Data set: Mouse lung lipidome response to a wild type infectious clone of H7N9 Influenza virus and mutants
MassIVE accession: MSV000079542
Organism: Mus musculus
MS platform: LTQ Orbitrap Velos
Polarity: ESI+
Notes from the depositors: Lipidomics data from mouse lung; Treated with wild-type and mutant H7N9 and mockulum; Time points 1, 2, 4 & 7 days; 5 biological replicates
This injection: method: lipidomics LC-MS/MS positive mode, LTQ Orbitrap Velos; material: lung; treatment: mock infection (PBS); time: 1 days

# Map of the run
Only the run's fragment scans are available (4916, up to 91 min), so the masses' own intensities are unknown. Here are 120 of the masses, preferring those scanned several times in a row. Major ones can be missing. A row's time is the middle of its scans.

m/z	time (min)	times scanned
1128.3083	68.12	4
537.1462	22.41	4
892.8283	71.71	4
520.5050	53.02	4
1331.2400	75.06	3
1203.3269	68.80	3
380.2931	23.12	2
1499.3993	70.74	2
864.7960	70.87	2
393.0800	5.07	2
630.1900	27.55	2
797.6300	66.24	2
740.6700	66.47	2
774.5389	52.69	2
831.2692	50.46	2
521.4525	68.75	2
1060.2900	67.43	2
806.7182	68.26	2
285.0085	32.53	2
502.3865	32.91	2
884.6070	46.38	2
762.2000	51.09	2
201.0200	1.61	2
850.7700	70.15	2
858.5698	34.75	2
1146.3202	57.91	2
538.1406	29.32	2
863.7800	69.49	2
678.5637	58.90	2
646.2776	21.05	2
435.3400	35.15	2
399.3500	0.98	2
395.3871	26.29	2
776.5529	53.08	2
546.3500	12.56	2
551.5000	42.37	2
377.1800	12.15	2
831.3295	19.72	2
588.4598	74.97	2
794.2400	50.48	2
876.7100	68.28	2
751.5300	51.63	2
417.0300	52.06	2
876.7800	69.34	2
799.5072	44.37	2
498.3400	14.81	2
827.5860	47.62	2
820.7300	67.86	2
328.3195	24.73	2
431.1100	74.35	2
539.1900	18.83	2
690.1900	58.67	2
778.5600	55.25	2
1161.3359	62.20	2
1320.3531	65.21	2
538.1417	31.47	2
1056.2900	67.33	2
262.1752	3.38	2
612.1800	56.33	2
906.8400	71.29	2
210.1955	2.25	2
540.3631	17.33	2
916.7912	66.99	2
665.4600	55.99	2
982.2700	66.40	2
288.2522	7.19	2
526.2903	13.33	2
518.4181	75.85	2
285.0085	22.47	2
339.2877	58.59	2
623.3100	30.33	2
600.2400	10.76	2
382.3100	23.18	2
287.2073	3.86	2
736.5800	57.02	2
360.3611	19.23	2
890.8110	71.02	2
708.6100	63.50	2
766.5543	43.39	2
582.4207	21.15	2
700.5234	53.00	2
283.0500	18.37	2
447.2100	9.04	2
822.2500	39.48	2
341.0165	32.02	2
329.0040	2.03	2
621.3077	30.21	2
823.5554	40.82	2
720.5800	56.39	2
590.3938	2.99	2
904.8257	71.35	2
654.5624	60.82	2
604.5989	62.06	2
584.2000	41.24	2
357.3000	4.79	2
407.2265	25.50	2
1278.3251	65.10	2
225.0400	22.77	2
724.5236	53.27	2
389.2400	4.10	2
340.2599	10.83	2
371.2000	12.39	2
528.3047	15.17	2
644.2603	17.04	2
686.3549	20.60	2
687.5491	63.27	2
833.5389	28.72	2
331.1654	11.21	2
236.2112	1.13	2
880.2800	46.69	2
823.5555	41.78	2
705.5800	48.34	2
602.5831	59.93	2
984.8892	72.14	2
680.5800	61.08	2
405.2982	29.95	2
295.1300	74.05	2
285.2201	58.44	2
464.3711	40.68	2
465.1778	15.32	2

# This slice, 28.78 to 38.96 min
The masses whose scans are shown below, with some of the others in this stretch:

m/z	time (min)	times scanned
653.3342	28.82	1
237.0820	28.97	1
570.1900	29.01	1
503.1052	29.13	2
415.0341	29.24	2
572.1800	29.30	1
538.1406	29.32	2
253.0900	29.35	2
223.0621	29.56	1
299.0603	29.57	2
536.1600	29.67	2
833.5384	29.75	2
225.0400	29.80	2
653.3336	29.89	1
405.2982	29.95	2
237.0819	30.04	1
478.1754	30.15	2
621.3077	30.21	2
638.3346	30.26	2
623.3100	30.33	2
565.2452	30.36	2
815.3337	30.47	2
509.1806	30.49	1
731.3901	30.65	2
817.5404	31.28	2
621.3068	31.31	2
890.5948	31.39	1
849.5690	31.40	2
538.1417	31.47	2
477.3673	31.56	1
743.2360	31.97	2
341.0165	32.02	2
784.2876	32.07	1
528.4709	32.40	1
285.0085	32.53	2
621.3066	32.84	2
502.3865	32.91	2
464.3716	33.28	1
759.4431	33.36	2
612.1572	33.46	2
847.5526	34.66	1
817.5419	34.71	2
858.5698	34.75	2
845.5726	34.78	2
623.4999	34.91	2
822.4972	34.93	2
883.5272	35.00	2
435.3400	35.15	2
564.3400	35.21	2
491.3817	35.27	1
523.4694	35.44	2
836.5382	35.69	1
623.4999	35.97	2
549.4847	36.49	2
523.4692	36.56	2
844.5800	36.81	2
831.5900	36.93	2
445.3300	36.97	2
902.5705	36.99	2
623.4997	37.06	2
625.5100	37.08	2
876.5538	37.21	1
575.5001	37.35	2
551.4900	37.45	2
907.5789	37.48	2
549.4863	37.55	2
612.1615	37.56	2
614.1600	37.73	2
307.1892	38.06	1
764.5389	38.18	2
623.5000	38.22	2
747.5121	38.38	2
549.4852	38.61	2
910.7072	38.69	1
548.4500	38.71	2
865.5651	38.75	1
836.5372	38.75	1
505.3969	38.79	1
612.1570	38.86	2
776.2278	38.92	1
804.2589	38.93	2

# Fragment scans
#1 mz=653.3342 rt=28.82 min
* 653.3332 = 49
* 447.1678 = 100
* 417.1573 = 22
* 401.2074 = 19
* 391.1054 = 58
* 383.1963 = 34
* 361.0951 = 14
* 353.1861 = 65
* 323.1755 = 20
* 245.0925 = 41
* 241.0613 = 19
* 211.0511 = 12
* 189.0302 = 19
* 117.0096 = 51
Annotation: Tentative composition C34H55O8P2+.
Annotated peaks:
  189.0302 C7H10O4P+
  211.0511 C10H12O3P+
  241.0613 C11H14O4P+
  245.0925 C11H18O4P+
  323.1755 C18H28O3P+
  353.1861 C19H30O4P+
  361.0951 C15H23O6P2+
  383.1963 C20H32O5P+
  391.1054 C16H25O7P2+
  417.1573 C19H31O6P2+
  447.1678 C20H33O7P2+
  653.3332 C34H55O8P2+ (precursor)

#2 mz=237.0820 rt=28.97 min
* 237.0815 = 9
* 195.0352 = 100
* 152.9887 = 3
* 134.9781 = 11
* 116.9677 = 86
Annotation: Reads as inorganic or metal-containing ion.

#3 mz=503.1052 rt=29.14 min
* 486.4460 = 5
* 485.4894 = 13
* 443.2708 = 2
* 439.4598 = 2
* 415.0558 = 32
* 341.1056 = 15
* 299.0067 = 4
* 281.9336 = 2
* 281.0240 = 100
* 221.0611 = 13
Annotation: Reads as siloxane background ion. A better scan would help confirm this.

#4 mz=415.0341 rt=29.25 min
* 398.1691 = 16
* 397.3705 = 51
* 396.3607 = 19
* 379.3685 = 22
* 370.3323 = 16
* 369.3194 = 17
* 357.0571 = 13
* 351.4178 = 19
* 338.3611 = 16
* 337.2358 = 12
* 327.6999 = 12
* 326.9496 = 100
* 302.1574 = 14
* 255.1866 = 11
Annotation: Reads as inorganic or metal-containing ion. A better scan would help confirm this.

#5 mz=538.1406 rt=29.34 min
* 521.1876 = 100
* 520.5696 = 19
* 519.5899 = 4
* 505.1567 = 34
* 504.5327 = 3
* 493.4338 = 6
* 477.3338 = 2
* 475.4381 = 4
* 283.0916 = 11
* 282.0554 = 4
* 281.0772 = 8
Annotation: Reads as siloxane background ion. A better scan would help confirm this.

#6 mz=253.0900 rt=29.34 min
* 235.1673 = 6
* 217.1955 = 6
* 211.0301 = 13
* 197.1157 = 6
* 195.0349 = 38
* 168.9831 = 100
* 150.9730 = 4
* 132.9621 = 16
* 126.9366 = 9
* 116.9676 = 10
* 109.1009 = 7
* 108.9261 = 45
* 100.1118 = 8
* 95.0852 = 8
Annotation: Low-mass fragments fit 109.1009 C8H13+, 95.0852 C7H11+. No formula scored well. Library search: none.

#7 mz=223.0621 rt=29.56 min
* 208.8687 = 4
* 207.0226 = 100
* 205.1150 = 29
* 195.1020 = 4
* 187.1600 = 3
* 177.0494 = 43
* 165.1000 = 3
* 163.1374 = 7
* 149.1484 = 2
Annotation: Reads as siloxane background ion. A better scan would help confirm this.

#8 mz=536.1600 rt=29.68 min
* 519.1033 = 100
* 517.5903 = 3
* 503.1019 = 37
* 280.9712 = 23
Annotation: Reads as siloxane background ion. A better scan would help confirm this.

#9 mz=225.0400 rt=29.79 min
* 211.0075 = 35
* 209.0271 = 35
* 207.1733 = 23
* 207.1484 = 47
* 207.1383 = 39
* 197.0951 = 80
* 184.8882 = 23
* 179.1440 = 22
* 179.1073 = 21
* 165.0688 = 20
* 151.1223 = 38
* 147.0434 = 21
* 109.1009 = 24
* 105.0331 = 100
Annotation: No formula scored well. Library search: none.

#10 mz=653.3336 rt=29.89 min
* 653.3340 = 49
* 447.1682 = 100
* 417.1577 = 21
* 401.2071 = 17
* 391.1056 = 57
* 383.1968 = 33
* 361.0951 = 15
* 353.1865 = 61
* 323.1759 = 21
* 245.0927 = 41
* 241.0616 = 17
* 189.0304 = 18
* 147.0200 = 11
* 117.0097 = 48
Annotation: Tentative composition C34H55O8P2+.
Annotated peaks:
  147.0200 C5H8O3P+
  189.0304 C7H10O4P+
  241.0616 C11H14O4P+
  245.0927 C11H18O4P+
  323.1759 C18H28O3P+
  353.1865 C19H30O4P+
  361.0951 C15H23O6P2+
  383.1968 C20H32O5P+
  391.1056 C16H25O7P2+
  417.1577 C19H31O6P2+
  447.1682 C20H33O7P2+
  653.3340 C34H55O8P2+ (precursor)

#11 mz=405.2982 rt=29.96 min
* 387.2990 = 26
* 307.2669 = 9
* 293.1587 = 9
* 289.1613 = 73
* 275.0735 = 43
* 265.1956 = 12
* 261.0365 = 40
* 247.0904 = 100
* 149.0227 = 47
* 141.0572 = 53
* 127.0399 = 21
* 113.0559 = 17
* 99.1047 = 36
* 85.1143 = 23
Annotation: Tentative composition C25H41O4+. A better scan would help confirm this. Some main peaks are unassigned, so the spectrum may be mixed.

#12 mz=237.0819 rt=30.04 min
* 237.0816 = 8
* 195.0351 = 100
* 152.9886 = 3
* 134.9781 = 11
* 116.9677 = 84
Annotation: Reads as inorganic or metal-containing ion.

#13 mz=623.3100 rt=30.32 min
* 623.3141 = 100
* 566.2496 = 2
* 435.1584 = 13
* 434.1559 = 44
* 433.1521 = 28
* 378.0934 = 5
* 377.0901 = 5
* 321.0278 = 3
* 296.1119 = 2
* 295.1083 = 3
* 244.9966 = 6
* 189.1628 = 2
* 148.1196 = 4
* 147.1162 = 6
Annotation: Tentative composition C33H51O7P2+. The selected precursor is its M+2 isotope peak.

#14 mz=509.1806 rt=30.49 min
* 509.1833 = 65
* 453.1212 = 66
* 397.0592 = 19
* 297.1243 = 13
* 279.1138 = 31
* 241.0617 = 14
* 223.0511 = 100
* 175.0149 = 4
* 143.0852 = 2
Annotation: Reads as metal adduct ion.

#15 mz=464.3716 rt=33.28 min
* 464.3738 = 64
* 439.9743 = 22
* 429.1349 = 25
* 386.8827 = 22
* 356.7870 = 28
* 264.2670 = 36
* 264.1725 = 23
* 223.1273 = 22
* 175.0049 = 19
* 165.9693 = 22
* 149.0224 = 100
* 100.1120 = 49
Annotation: Composition C28H50NO4+; not identified further. Likely class: Benzene and substituted derivatives.
Annotated peaks:
  149.0224 C8H5O3+
  264.2670 C18H34N+
  464.3738 C28H50NO4+ (precursor)

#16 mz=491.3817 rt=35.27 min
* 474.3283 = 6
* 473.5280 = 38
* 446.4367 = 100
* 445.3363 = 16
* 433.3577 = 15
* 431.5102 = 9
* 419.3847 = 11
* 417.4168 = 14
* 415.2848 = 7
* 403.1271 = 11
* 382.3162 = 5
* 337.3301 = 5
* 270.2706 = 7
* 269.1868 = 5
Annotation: Tentative composition C29H51N2O4+. A better scan would help confirm this. Some main peaks are unassigned, so the spectrum may be mixed.

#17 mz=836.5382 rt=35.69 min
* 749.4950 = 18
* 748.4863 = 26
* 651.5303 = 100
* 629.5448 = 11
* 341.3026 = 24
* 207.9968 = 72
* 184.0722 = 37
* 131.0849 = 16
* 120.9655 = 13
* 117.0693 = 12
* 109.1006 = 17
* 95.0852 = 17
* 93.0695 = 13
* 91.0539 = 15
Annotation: phosphatidylserine; PS 40:6; C46H78NO10P; [M+H]+. Only the total of carbons and double bonds is known.
Annotated peaks:
  91.0539 C7H7+
  93.0695 C7H9+
  95.0852 C7H11+
  109.1006 C8H13+
  117.0693 C9H9+
  131.0849 C10H11+
  341.3026 C21H41O3+
  629.5448 C41H73O4+
  748.4863 C42H71NO8P+ (C4H8O2 lost)

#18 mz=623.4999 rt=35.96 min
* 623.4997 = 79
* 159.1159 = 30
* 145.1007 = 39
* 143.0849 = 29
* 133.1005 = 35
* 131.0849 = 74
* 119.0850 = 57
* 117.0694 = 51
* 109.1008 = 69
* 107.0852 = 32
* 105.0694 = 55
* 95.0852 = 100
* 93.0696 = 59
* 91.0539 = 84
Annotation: Ion C41H67O4+, likely [M+H-H2O]+ of C41H68O5; structure open.
Annotated peaks:
  91.0539 C7H7+
  93.0696 C7H9+
  95.0852 C7H11+
  105.0694 C8H9+
  107.0852 C8H11+
  109.1008 C8H13+
  117.0694 C9H9+
  119.0850 C9H11+
  131.0849 C10H11+
  133.1005 C10H13+
  143.0849 C11H11+
  145.1007 C11H13+
  159.1159 C12H15+
  623.4997 C41H67O4+ (precursor)

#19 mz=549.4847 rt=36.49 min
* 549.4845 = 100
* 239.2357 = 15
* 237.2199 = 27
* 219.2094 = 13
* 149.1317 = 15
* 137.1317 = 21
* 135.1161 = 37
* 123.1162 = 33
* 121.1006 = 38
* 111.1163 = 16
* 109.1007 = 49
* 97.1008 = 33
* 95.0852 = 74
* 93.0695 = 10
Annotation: Ion C35H65O4+, likely [M+H-H2O]+ of C35H66O5; structure open. Likely class: Glycerolipids.
Annotated peaks:
  93.0695 C7H9+
  95.0852 C7H11+
  97.1008 C7H13+
  109.1007 C8H13+
  111.1163 C8H15+
  121.1006 C9H13+
  123.1162 C9H15+
  135.1161 C10H15+
  137.1317 C10H17+
  149.1317 C11H17+
  219.2094 C16H27+
  237.2199 C16H29O+
  239.2357 C16H31O+
  549.4845 C35H65O4+ (precursor)

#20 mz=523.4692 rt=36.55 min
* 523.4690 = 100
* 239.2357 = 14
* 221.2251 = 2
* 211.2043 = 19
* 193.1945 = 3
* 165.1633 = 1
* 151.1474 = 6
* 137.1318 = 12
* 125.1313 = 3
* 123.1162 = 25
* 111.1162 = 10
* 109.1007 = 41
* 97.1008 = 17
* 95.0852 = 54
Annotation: Composition C33H63O4+; not identified further. Likely class: Glycerolipids.
Annotated peaks:
  95.0852 C7H11+
  97.1008 C7H13+
  109.1007 C8H13+
  111.1162 C8H15+
  123.1162 C9H15+
  125.1313 C9H17+
  137.1318 C10H17+
  151.1474 C11H19+
  193.1945 C14H25+
  211.2043 C14H27O+
  239.2357 C16H31O+
  523.4690 C33H63O4+ (precursor)

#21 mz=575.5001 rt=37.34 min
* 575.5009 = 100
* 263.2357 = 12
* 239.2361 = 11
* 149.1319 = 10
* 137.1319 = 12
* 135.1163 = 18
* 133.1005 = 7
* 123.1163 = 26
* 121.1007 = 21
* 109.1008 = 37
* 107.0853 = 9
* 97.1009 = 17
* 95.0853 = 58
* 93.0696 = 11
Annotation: Composition C37H67O4+; not identified further. Likely class: Glycerolipids.
Annotated peaks:
  93.0696 C7H9+
  95.0853 C7H11+
  97.1009 C7H13+
  107.0853 C8H11+
  109.1008 C8H13+
  121.1007 C9H13+
  123.1163 C9H15+
  133.1005 C10H13+
  135.1163 C10H15+
  137.1319 C10H17+
  149.1319 C11H17+
  239.2361 C16H31O+
  263.2357 C18H31O+
  575.5009 C37H67O4+ (precursor)

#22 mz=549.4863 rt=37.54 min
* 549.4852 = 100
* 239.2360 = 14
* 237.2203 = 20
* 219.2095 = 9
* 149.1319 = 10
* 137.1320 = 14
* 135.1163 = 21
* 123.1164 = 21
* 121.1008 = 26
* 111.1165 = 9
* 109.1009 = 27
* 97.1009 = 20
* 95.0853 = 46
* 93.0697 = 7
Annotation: Ion C35H65O4+, likely [M+H-H2O]+ of C35H66O5; structure open. Likely class: Glycerolipids.
Annotated peaks:
  93.0697 C7H9+
  95.0853 C7H11+
  97.1009 C7H13+
  109.1009 C8H13+
  111.1165 C8H15+
  121.1008 C9H13+
  123.1164 C9H15+
  135.1163 C10H15+
  137.1320 C10H17+
  149.1319 C11H17+
  219.2095 C16H27+
  237.2203 C16H29O+
  239.2360 C16H31O+
  549.4852 C35H65O4+ (precursor)

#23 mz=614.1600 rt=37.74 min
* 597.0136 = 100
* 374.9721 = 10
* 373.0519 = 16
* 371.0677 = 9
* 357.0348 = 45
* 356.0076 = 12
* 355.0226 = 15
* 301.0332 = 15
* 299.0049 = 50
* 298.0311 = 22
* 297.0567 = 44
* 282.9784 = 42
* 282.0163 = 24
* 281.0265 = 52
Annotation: Reads as siloxane background ion. A better scan would help confirm this.

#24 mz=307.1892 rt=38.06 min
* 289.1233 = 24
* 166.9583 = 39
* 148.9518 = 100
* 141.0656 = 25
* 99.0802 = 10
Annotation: Low-mass fragments fit 99.0802 C6H11O+. No formula scored well. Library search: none.

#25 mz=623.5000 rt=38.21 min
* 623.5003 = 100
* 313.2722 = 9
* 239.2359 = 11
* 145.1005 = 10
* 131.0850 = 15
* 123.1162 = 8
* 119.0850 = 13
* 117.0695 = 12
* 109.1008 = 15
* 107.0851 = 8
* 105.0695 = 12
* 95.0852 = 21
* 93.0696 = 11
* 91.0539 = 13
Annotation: Ion C41H67O4+, likely [M+H-H2O]+ of C41H68O5; structure open.
Annotated peaks:
  91.0539 C7H7+
  93.0696 C7H9+
  95.0852 C7H11+
  105.0695 C8H9+
  107.0851 C8H11+
  109.1008 C8H13+
  117.0695 C9H9+
  119.0850 C9H11+
  123.1162 C9H15+
  131.0850 C10H11+
  145.1005 C11H13+
  239.2359 C16H31O+
  313.2722 C19H37O3+
  623.5003 C41H67O4+ (precursor)

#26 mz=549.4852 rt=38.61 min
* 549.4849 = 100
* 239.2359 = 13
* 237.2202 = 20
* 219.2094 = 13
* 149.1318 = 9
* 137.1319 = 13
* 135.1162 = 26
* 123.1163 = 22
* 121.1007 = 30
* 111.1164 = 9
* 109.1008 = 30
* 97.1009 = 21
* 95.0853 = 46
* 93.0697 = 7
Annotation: Composition C35H65O4+; not identified further.
Annotated peaks:
  93.0697 C7H9+
  95.0853 C7H11+
  97.1009 C7H13+
  109.1008 C8H13+
  111.1164 C8H15+
  121.1007 C9H13+
  123.1163 C9H15+
  135.1162 C10H15+
  137.1319 C10H17+
  149.1318 C11H17+
  219.2094 C16H27+
  237.2202 C16H29O+
  239.2359 C16H31O+
  549.4849 C35H65O4+ (precursor)

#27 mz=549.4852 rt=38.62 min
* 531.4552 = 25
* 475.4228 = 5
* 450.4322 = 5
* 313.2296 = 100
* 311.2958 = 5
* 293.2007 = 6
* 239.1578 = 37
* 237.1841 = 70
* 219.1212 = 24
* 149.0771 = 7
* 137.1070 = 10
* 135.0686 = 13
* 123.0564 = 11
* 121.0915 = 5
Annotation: Composition C35H65O4+; not identified further. A better scan would help confirm this. Some main peaks are unassigned, so the spectrum may be mixed.

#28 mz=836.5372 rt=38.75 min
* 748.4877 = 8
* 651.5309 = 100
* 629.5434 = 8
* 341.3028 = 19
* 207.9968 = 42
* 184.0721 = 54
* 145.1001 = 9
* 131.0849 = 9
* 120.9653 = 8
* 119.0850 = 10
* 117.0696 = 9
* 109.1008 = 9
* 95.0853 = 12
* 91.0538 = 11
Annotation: [M+H]+ of PS 40:6, C46H78NO10P (rule-based lipid annotation). Sum composition; the individual chains are not resolved.
Annotated peaks:
  91.0538 C7H7+
  95.0853 C7H11+
  109.1008 C8H13+
  117.0696 C9H9+
  119.0850 C9H11+
  131.0849 C10H11+
  145.1001 C11H13+
  341.3028 C21H41O3+
  748.4877 C42H71NO8P+ (C4H8O2 lost)

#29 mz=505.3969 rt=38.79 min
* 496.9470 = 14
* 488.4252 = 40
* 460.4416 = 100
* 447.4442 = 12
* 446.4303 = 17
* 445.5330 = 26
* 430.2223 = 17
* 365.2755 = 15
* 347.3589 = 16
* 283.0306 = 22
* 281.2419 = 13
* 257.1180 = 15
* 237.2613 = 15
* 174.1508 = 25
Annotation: Tentative composition C30H53N2O4+. A better scan would help confirm this. Some main peaks are unassigned, so the spectrum may be mixed.

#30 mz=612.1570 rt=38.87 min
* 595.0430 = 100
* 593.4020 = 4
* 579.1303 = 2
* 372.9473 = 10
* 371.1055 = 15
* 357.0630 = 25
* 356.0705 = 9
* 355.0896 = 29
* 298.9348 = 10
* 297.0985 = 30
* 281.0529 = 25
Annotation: Reads as siloxane background ion. A better scan would help confirm this.

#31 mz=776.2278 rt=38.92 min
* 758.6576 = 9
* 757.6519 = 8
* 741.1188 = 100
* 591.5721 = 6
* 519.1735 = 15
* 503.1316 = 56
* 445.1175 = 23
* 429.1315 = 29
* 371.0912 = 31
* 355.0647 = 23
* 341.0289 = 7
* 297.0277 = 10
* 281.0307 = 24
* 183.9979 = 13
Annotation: Reads as siloxane background ion. A better scan would help confirm this.

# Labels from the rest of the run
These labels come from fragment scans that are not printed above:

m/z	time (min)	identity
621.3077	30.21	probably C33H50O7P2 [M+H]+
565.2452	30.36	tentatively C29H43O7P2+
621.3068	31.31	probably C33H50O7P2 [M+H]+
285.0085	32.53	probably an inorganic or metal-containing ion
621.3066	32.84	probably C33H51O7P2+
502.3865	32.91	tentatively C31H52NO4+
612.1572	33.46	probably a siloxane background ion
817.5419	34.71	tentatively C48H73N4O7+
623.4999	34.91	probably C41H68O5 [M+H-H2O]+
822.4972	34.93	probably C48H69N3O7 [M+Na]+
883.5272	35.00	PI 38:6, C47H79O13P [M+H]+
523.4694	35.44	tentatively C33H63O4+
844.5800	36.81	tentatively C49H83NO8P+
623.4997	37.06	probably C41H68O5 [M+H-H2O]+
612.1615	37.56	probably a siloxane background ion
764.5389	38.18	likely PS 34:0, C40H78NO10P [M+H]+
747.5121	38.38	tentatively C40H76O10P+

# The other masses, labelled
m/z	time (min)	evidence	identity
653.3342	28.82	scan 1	tentatively C34H55O8P2+
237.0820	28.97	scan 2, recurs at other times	probably an inorganic or metal-containing ion (perhaps background, or a peak's tail)
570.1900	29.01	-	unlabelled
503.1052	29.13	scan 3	probably a siloxane background ion
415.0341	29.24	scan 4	probably an inorganic or metal-containing ion
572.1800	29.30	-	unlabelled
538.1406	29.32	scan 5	probably a siloxane background ion
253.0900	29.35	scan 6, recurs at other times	unlabelled (perhaps background, or a peak's tail)
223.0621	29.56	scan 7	probably a siloxane background ion
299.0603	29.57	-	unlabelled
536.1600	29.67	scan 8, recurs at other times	probably a siloxane background ion (perhaps background, or a peak's tail)
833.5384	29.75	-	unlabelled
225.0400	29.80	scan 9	unlabelled
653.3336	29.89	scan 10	tentatively C34H55O8P2+
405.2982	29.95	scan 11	tentatively C25H41O4+ (the spectrum may be mixed)
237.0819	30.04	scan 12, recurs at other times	probably an inorganic or metal-containing ion (perhaps background, or a peak's tail)
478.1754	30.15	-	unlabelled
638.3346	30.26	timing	probably [M+NH4]+ of the molecule that gives 621.3077 (C33H50O7P2)
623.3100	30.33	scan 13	perhaps an isotope peak of C33H51O7P2+
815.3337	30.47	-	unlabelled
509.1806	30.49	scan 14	probably a metal adduct ion
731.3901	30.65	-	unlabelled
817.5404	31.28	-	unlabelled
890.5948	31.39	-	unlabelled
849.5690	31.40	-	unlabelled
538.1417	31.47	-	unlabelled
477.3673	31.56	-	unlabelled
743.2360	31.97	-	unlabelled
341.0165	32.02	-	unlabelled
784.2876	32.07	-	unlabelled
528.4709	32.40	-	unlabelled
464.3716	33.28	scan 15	C28H50NO4+
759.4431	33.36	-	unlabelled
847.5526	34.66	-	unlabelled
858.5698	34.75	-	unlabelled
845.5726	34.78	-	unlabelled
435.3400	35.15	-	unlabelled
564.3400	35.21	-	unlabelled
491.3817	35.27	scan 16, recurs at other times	tentatively C29H51N2O4+ (the spectrum may be mixed) (perhaps background, or a peak's tail)
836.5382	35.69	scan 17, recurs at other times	PS 40:6, C46H78NO10P [M+H]+ (perhaps background, or a peak's tail)
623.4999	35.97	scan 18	probably C41H68O5 [M+H-H2O]+
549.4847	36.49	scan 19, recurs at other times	probably C35H66O5 [M+H-H2O]+ (perhaps background, or a peak's tail)
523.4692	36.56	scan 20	C33H63O4+
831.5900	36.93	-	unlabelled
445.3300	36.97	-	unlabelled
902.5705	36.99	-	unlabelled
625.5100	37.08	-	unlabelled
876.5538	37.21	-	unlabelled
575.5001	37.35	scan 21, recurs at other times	C37H67O4+ (perhaps background, or a peak's tail)
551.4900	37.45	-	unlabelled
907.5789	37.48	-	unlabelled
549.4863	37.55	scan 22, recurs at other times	probably C35H66O5 [M+H-H2O]+ (perhaps background, or a peak's tail)
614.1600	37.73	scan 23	probably a siloxane background ion
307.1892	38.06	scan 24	unlabelled
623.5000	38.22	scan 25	probably C41H68O5 [M+H-H2O]+
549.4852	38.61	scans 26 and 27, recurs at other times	C35H65O4+ (perhaps background, or a peak's tail)
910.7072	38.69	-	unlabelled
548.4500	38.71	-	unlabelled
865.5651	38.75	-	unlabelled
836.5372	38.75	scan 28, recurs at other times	PS 40:6, C46H78NO10P [M+H]+ (perhaps background, or a peak's tail)
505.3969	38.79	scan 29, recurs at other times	tentatively C30H53N2O4+ (the spectrum may be mixed) (perhaps background, or a peak's tail)
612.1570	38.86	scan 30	probably a siloxane background ion
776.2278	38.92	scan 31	probably a siloxane background ion
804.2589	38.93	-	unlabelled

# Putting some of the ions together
- At 30.21 min, 2 masses probably come from one molecule, C33H50O7P2: 621.3077 [M+H]+ and 638.3346 [M+NH4]+.